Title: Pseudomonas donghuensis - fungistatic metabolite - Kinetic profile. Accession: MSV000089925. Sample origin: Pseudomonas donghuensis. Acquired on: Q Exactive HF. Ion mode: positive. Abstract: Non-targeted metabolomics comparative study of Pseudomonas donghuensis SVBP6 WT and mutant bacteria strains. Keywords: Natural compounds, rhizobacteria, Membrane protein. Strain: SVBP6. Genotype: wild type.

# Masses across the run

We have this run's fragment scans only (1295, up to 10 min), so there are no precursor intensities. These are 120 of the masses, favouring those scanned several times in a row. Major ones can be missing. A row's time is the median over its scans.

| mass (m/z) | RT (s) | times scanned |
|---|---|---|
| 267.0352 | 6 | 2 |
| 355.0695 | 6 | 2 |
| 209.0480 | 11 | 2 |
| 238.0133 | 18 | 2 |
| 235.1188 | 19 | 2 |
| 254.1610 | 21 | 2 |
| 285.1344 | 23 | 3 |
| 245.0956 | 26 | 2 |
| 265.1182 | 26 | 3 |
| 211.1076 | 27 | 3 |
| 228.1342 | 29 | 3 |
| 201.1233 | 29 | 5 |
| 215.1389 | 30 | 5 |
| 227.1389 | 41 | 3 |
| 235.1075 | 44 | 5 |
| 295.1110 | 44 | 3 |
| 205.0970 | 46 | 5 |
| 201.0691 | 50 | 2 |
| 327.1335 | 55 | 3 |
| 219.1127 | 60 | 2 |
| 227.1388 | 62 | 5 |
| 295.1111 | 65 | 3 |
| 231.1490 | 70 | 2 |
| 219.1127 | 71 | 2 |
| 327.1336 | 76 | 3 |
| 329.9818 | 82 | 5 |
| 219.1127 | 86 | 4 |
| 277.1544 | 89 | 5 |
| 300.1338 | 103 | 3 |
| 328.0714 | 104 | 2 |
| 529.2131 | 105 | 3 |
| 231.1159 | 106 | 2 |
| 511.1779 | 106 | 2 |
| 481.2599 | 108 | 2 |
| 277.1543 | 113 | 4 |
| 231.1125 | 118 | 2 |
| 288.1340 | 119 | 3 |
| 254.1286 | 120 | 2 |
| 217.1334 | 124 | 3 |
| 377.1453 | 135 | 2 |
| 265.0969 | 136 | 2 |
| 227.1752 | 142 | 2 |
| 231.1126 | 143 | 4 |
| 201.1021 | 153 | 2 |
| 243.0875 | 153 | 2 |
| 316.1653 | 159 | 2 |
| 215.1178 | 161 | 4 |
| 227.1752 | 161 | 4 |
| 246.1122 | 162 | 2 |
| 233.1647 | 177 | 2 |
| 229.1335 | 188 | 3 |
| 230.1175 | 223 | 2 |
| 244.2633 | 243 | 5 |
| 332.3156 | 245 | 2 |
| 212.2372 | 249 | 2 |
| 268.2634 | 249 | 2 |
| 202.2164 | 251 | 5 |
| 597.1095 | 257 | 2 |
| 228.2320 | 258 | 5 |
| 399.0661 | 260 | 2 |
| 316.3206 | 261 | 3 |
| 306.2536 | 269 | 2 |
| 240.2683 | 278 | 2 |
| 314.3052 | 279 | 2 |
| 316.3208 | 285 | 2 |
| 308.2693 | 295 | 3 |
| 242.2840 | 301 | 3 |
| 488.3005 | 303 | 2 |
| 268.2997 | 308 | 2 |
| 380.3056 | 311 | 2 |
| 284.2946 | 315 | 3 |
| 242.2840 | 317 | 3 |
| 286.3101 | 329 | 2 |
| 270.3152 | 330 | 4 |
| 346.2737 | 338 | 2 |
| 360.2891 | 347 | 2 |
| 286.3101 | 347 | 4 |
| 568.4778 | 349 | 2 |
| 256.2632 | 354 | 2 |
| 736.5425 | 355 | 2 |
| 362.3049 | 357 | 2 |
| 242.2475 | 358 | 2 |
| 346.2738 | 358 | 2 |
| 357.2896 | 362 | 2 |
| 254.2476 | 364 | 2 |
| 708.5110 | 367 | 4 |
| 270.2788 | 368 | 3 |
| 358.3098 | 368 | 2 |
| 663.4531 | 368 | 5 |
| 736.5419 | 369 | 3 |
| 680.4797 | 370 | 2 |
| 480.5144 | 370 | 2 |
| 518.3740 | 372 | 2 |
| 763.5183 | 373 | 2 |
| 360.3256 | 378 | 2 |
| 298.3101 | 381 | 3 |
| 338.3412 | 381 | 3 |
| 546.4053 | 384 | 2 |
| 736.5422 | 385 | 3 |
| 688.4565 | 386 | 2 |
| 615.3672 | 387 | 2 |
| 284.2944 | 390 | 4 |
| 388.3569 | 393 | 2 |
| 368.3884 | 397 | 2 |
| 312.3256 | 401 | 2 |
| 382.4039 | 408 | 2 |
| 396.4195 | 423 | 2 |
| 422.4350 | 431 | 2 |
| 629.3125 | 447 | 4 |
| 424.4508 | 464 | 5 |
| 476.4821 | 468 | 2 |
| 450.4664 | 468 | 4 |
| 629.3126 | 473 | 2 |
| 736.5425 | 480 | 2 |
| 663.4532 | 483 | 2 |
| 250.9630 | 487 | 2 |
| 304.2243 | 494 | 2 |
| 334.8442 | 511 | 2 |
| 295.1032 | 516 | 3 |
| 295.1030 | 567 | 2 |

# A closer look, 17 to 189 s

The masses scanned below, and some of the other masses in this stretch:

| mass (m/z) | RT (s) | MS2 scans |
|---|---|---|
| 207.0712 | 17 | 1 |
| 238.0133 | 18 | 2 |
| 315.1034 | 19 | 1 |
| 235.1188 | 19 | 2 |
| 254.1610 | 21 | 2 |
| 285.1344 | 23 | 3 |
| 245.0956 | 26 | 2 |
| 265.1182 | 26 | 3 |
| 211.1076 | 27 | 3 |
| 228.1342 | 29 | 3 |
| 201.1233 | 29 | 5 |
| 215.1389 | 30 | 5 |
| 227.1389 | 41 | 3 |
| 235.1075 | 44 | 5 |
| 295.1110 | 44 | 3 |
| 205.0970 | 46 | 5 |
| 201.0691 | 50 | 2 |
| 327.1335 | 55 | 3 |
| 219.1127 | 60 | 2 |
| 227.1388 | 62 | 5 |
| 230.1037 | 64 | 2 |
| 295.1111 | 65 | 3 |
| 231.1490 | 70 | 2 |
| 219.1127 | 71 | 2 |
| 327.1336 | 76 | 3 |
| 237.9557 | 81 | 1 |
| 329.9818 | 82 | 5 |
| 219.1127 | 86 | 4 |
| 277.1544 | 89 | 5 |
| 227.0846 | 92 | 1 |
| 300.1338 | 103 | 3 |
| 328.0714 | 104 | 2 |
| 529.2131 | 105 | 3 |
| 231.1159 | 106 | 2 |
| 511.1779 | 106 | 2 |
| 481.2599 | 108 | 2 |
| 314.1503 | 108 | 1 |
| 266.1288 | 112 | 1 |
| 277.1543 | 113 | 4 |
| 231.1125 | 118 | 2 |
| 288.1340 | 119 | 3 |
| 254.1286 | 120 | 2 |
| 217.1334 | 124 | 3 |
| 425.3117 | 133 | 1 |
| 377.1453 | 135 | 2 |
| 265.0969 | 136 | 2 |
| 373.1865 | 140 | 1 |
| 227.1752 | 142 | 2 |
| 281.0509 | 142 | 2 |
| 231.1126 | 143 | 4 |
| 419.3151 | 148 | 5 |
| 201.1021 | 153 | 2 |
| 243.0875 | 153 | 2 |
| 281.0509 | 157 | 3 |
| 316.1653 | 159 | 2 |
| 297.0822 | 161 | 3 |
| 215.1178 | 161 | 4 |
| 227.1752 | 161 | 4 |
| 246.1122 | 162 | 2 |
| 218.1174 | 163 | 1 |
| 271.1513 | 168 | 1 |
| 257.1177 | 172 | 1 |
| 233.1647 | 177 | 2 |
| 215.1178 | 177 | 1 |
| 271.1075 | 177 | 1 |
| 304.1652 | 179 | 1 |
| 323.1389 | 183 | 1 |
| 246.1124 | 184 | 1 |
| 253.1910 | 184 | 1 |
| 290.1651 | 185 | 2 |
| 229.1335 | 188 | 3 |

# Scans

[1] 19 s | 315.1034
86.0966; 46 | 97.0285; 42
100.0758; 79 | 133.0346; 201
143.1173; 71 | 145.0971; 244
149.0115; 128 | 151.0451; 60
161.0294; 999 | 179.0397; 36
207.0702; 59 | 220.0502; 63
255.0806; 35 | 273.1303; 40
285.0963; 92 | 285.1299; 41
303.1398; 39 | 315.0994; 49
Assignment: By mass alone: 100.0758 C5H10NO+.

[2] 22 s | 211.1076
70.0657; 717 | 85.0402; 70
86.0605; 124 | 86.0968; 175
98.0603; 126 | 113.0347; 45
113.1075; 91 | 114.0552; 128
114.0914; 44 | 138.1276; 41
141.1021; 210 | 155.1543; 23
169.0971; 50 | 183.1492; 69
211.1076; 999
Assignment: [M+H]+ of C10H14N2O3; a weak lead is Cyclic-Pro-hyp, O=C1C2CC(O)CN2C(=O)C2CCCN12 or something close to it.
Peak formulas, by exact mass:
70.0657 C4H8N+
85.0402 C3H5N2O+
86.0605 C4H8NO+
86.0968 C5H12N+
98.0603 C5H8NO+
113.0347 C4H5N2O2+ loss of C6H10O
113.1075 C6H13N2+ loss of C4H2O3
114.0552 C5H8NO2+ loss of C5H7NO
114.0914 C6H12NO+ loss of C4H3NO2
141.1021 C7H13N2O+ loss of C3H2O2
169.0971 C8H13N2O2+ loss of C2H2O
211.1076 precursor

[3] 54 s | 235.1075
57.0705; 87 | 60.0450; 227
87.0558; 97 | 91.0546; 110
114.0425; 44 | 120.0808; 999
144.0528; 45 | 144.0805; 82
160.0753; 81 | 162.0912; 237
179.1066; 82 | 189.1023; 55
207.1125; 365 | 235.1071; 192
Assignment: [M+H]+ of C12H14N2O3; a weak lead is CYCLO(-PHE-SER), O=C1NC(Cc2ccccc2)C(=O)NC1CO or something close to it. Class: Carboxylic acids and derivatives.
Peak formulas, by exact mass:
57.0705 C4H9+
60.0450 C2H6NO+
87.0558 C3H7N2O+
91.0546 C7H7+
120.0808 C8H10N+
144.0805 C10H10N+ loss of C2H5NO3
160.0753 C10H10NO+ loss of C2H5NO2
162.0912 C10H12NO+ loss of C2H3NO2
179.1066 C11H15O2+ loss of CN2O
189.1023 C11H13N2O+ loss of CH2O2
207.1125 C11H15N2O2+ loss of CO
235.1071 precursor

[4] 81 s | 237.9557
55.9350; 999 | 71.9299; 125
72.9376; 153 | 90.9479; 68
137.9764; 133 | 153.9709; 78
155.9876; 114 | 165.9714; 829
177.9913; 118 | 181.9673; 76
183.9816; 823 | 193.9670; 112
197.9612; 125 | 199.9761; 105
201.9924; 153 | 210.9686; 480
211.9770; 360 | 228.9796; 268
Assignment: Likely inorganic or metal-containing ion.

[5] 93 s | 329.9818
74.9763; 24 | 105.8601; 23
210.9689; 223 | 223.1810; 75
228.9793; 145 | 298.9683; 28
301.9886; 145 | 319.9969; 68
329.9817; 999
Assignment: Likely inorganic or metal-containing ion.

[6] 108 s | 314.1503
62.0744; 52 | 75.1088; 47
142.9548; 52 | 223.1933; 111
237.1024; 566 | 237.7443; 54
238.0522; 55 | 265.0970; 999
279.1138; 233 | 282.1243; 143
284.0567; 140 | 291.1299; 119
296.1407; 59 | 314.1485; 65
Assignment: Best ion formula, uncertain: C17H20N3O3+.
Peak formulas, by exact mass:
237.1024 C15H13N2O+ loss of C2H7NO2
265.0970 C16H13N2O2+
279.1138 C17H15N2O2+ loss of H2O + NH3
282.1243 C16H16N3O2+ loss of CH4O
314.1485 precursor

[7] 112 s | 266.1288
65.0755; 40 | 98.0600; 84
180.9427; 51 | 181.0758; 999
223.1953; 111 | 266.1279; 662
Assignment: C16H16N3O+; most likely C16H15N3O as [M+H]+. No structure assigned.
Peak formulas, by exact mass:
98.0600 C5H8NO+
181.0758 C12H9N2+ loss of C4H7NO
266.1279 precursor
Possible structures for C16H15N3O [M+H]+ (probability):
CC(C)NC(=O)c1ccc(C#Cc2ccncc2)cn1: 37%
none of these: 63%

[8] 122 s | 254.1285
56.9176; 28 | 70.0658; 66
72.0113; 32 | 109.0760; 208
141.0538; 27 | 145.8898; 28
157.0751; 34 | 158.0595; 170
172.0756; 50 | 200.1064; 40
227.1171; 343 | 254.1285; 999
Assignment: Composition C15H16N3O+; not identified further.
Peak formulas, by exact mass:
70.0658 C4H8N+
109.0760 C6H9N2+
158.0595 C10H8NO+ loss of C5H8N2
172.0756 C11H10NO+ loss of C4H6N2
200.1064 C13H14NO+ loss of C2H2N2
254.1285 precursor

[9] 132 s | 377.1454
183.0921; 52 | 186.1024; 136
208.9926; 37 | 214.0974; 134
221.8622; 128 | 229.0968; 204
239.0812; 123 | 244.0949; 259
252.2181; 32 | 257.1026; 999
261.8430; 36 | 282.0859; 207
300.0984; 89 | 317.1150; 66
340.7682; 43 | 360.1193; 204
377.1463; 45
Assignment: Likely Riboflavin, Cc1cc2nc3c(=O)[nH]c(=O)nc-3n(CC(O)C(O)C(O)CO)c2cc1C (C17H20N4O6, [M+H]+).
Peak formulas, by exact mass:
183.0921 C12H11N2+
186.1024 C11H12N3+
214.0974 C12H12N3O+
229.0968 C13H13N2O2+
239.0812 C14H11N2O2+
300.0984 C15H14N3O4+ loss of C2H7NO2
360.1193 C17H18N3O6+ loss of NH3
377.1463 precursor
Possible structures for C17H20N4O6 [M+H]+ (probability):
Riboflavin, Cc1cc2nc3c(=O)[nH]c(=O)nc-3n(CC(O)C(O)C(O)CO)c2cc1C: 80%
none of these: 20%

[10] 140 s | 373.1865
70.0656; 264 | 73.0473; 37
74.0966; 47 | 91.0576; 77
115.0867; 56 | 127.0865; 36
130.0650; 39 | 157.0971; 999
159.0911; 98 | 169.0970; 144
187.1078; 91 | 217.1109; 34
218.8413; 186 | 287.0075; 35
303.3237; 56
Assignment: Best ion formula, uncertain: C19H25N4O4+. Another ion of the same compound would help confirm this.
Peak formulas, by exact mass:
70.0656 C4H8N+
74.0966 C4H12N+
115.0867 C5H11N2O+
157.0971 C7H13N2O2+
159.0911 C10H11N2+
169.0970 C8H13N2O2+
187.1078 C8H15N2O3+

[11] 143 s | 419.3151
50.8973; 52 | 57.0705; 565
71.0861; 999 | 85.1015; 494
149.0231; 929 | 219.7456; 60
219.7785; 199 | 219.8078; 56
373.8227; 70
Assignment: C26H43O4+; most likely C26H42O4 as [M+H]+. No structure assigned. Class: Benzene and substituted derivatives.
Peak formulas, by exact mass:
57.0705 C4H9+
71.0861 C5H11+
85.1015 C6H13+
149.0231 C8H5O3+

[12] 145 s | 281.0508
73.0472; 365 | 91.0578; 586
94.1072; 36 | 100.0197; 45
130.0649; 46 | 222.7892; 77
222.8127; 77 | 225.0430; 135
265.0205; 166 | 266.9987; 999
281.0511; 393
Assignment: Likely siloxane background ion.

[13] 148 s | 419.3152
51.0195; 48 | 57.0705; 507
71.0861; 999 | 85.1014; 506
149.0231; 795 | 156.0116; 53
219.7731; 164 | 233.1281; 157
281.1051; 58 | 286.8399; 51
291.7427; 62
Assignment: C26H43O4+; most likely C26H42O4 as [M+H]+. No structure assigned. Class: Benzene and substituted derivatives.
Peak formulas, by exact mass:
57.0705 C4H9+
71.0861 C5H11+
85.1014 C6H13+
149.0231 C8H5O3+

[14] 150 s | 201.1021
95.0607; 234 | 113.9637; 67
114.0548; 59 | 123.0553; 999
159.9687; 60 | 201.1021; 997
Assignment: C12H13N2O+; most likely C12H12N2O as [M+H]+. No structure assigned.
Peak formulas, by exact mass:
95.0607 C5H7N2+
123.0553 C6H7N2O+ loss of C6H6
201.1021 precursor
Possible structures for C12H12N2O [M+H]+ (probability):
3-benzyl-5-methyl-1H-pyrazin-2-one, Cc1c[nH]c(=O)c(Cc2ccccc2)n1: 13%
3-amino-4-benzyl-1H-pyridin-2-one, Nc1c(Cc2ccccc2)cc[nH]c1=O: 5%
none of these: 82%

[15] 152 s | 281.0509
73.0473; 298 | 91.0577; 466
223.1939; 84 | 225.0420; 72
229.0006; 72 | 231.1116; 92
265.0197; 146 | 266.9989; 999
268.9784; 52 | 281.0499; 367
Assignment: Likely siloxane background ion.

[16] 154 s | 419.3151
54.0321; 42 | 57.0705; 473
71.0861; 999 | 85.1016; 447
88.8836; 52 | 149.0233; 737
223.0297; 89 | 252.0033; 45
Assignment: C26H43O4+; most likely C26H42O4 as [M+H]+. No structure assigned. Class: Benzene and substituted derivatives.
Peak formulas, by exact mass:
57.0705 C4H9+
71.0861 C5H11+
85.1016 C6H13+
149.0233 C8H5O3+

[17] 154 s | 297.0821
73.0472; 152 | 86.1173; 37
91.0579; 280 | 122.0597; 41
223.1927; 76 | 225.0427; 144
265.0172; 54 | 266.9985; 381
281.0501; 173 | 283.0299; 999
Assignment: Probably not a sample metabolite as such: iron adduct ion, FeC10H25O4S+.

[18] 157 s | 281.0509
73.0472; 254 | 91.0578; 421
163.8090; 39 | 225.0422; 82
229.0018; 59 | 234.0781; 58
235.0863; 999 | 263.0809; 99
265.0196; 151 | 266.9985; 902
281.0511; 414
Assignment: Likely siloxane background ion.

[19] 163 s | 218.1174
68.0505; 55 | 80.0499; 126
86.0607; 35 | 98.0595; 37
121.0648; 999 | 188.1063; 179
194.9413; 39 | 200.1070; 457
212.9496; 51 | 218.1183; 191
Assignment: C13H16NO2+; most likely C13H15NO2 as [M+H]+. No structure assigned.
Peak formulas, by exact mass:
68.0505 C4H6N+
80.0499 C5H6N+
121.0648 C8H9O+ loss of C5H7NO
188.1063 C12H14NO+ loss of CH2O
200.1070 C13H14NO+ loss of H2O
218.1183 precursor
Possible structures for C13H15NO2 [M+H]+ (probability):
OCc1cccn1CCc1ccc(O)cc1 (in silico): 14%
[4-[[3-(hydroxymethyl)pyrrol-1-yl]methyl]phenyl]methanol, OCc1ccc(Cn2ccc(CO)c2)cc1: 5%
none of these: 81%

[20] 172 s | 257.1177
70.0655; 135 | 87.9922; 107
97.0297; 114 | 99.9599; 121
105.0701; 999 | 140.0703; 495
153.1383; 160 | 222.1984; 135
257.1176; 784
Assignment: By mass alone: 153.1383 C9H17N2+, 105.0701 C8H9+, 70.0655 C4H8N+.

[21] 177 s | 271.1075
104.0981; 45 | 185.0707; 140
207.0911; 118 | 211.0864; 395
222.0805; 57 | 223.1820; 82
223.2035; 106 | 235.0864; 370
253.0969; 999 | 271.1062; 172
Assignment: C15H15N2O3+; most likely C15H14N2O3 as [M+H]+. No structure assigned.
Peak formulas, by exact mass:
185.0707 C11H9N2O+ loss of C4H6O2
207.0911 C14H11N2+ loss of CH2O2 + H2O
211.0864 C13H11N2O+ loss of C2H4O2
235.0864 C15H11N2O+ loss of 2 H2O
253.0969 C15H13N2O2+ loss of H2O
271.1062 precursor

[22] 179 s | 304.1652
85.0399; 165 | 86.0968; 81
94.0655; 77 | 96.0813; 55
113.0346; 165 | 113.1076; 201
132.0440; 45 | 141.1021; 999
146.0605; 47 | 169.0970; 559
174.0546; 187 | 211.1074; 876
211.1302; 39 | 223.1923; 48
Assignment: C16H22N3O3+; most likely C16H21N3O3 as [M+H]+. No structure assigned.
Peak formulas, by exact mass:
85.0399 C3H5N2O+
86.0968 C5H12N+
94.0655 C6H8N+
96.0813 C6H10N+
113.0346 C4H5N2O2+
113.1076 C6H13N2+
132.0440 C8H6NO+
141.1021 C7H13N2O+
146.0605 C9H8NO+
169.0970 C8H13N2O2+
174.0546 C10H8NO2+
211.1074 C10H15N2O3+ loss of C6H7N
Possible structures for C16H21N3O3 [M+H]+ (probability):
CC(C)CC1NC(=O)C(CC(=O)Nc2ccccc2)NC1=O (in silico): 16%
none of these: 84%

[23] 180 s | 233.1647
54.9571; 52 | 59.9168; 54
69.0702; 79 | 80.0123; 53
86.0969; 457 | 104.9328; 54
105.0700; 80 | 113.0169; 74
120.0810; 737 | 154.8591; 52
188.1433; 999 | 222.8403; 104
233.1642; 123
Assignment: Composition C14H21N2O+; not identified further. Class: Carboxylic acids and derivatives.
Peak formulas, by exact mass:
69.0702 C5H9+
80.0123 C4H2NO+
86.0969 C5H12N+
105.0700 C8H9+
120.0810 C8H10N+
188.1433 C13H18N+ loss of CH3NO
233.1642 precursor

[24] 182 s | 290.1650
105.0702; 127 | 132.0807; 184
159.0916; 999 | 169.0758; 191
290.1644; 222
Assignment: C19H20N3+; most likely C19H19N3 as [M+H]+. No structure assigned.
Peak formulas, by exact mass:
105.0702 C8H9+
132.0807 C9H10N+
159.0916 C10H11N2+
169.0758 C11H9N2+
290.1644 precursor

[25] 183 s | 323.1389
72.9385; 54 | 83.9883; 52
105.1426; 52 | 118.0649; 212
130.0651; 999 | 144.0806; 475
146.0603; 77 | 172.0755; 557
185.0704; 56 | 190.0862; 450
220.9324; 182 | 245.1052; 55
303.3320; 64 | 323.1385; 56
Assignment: C19H19N2O3+; most likely C19H18N2O3 as [M+H]+. No structure assigned. Class: Indoles and derivatives.
Peak formulas, by exact mass:
118.0649 C8H8N+
130.0651 C9H8N+
144.0806 C10H10N+
146.0603 C9H8NO+
172.0755 C11H10NO+
185.0704 C11H9N2O+
190.0862 C11H12NO2+
323.1385 precursor

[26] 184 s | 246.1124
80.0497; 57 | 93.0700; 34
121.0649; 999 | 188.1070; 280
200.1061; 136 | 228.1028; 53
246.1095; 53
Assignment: Composition C14H16NO3+; not identified further.
Peak formulas, by exact mass:
80.0497 C5H6N+
121.0649 C8H9O+
188.1070 C12H14NO+ loss of C2H2O2
228.1028 C14H14NO2+ loss of H2O

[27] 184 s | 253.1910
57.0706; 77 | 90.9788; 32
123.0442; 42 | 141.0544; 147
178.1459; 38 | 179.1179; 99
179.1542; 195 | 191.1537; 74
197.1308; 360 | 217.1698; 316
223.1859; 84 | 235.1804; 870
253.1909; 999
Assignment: C14H25N2O2+; most likely C14H24N2O2 as [M+H]+. No structure assigned. Class: Benzene and substituted derivatives.
Peak formulas, by exact mass:
57.0706 C4H9+
123.0442 C7H7O2+
179.1179 C10H15N2O+ loss of C4H10O
179.1542 C11H19N2+ loss of C3H6O2
191.1537 C12H19N2+ loss of C2H6O2
217.1698 C14H21N2+ loss of 2 H2O
235.1804 C14H23N2O+ loss of H2O
253.1909 precursor

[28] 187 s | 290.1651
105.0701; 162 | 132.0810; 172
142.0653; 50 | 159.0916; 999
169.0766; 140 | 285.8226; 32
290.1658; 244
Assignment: C19H20N3+; most likely C19H19N3 as [M+H]+. No structure assigned.
Peak formulas, by exact mass:
105.0701 C8H9+
132.0810 C9H10N+
142.0653 C10H8N+
159.0916 C10H11N2+
169.0766 C11H9N2+
290.1658 precursor

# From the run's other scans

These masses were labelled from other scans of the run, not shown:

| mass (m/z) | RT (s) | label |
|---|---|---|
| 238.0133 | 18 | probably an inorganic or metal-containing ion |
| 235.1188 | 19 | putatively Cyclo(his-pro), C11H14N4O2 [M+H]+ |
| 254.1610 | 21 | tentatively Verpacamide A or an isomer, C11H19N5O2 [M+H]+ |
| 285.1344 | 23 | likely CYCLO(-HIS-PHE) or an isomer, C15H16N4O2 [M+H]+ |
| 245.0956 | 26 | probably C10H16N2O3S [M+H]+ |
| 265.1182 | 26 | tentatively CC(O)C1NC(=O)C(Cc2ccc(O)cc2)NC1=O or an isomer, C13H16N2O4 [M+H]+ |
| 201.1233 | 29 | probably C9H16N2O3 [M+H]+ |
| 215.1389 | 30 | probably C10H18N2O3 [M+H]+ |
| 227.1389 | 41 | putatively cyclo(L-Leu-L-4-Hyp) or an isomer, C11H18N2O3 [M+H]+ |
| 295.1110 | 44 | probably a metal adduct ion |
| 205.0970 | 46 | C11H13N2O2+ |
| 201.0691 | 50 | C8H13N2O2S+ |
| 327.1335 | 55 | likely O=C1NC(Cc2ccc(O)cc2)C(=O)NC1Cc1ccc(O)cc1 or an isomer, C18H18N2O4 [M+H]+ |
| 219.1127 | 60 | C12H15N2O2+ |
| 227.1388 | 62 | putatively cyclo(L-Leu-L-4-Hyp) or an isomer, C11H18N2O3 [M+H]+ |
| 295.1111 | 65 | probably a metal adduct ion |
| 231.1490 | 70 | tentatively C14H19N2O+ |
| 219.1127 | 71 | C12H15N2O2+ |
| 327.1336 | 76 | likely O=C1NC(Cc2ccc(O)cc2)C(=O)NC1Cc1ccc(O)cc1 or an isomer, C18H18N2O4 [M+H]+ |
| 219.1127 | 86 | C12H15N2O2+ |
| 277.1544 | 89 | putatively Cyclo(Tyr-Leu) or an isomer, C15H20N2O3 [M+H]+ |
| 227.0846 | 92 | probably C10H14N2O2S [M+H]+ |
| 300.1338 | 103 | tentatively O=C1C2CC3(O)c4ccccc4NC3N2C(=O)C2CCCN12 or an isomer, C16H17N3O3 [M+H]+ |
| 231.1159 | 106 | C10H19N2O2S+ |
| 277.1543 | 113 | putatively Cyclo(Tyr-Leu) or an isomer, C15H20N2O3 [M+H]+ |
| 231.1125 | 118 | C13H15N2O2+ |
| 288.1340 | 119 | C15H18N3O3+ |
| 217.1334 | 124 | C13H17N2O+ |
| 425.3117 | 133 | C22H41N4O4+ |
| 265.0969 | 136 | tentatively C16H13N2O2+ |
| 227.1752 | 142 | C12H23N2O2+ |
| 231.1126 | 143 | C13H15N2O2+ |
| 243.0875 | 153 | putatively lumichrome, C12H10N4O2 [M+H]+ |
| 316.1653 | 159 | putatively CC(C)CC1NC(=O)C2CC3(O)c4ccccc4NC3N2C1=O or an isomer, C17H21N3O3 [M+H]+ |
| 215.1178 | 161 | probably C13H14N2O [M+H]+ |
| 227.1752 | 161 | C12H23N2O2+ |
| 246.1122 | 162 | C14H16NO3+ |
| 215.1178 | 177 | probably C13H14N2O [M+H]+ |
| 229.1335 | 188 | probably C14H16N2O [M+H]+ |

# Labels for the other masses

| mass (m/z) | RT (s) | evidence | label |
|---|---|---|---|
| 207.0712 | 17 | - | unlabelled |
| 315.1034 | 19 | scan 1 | unlabelled |
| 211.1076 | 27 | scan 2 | tentatively Cyclic-Pro-hyp or an isomer, C10H14N2O3 [M+H]+ |
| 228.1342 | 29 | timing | probably [M+NH4]+ of the molecule that gives 211.1076 (tentatively Cyclic-Pro-hyp or an isomer) |
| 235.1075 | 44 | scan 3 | tentatively CYCLO(-PHE-SER) or an isomer, C12H14N2O3 [M+H]+ |
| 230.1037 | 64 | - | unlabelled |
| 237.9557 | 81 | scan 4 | probably an inorganic or metal-containing ion |
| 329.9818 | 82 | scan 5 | probably an inorganic or metal-containing ion |
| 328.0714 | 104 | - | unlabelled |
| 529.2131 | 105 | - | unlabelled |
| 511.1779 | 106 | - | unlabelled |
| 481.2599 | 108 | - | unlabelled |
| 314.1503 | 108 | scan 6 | tentatively C17H20N3O3+ |
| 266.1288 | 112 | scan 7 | probably C16H15N3O [M+H]+ |
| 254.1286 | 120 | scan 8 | C15H16N3O+ |
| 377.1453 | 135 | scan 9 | likely Riboflavin, C17H20N4O6 [M+H]+ |
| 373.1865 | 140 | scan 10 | tentatively C19H25N4O4+ |
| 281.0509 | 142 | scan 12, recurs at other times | probably a siloxane background ion (perhaps background, or a peak's tail) |
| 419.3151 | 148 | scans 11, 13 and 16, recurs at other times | probably C26H42O4 [M+H]+ (perhaps background, or a peak's tail) |
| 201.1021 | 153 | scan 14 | probably C12H12N2O [M+H]+ |
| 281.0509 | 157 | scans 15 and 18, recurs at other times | probably a siloxane background ion (perhaps background, or a peak's tail) |
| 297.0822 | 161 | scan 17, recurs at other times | probably an iron adduct ion (perhaps background, or a peak's tail) |
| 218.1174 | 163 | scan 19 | probably C13H15NO2 [M+H]+ |
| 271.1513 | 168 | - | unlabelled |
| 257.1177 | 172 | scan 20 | unlabelled |
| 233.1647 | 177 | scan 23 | C14H21N2O+ |
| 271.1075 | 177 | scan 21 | probably C15H14N2O3 [M+H]+ |
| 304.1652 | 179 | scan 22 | probably C16H21N3O3 [M+H]+ |
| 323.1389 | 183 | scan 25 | probably C19H18N2O3 [M+H]+ |
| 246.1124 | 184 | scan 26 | C14H16NO3+ |
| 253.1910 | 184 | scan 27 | probably C14H24N2O2 [M+H]+ |
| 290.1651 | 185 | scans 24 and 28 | probably C19H19N3 [M+H]+ |

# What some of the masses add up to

- At 27 s, 2 masses probably come from one molecule, tentatively Cyclic-Pro-hyp or an isomer (C10H14N2O3): 211.1076 [M+H]+ and 228.1342 [M+NH4]+.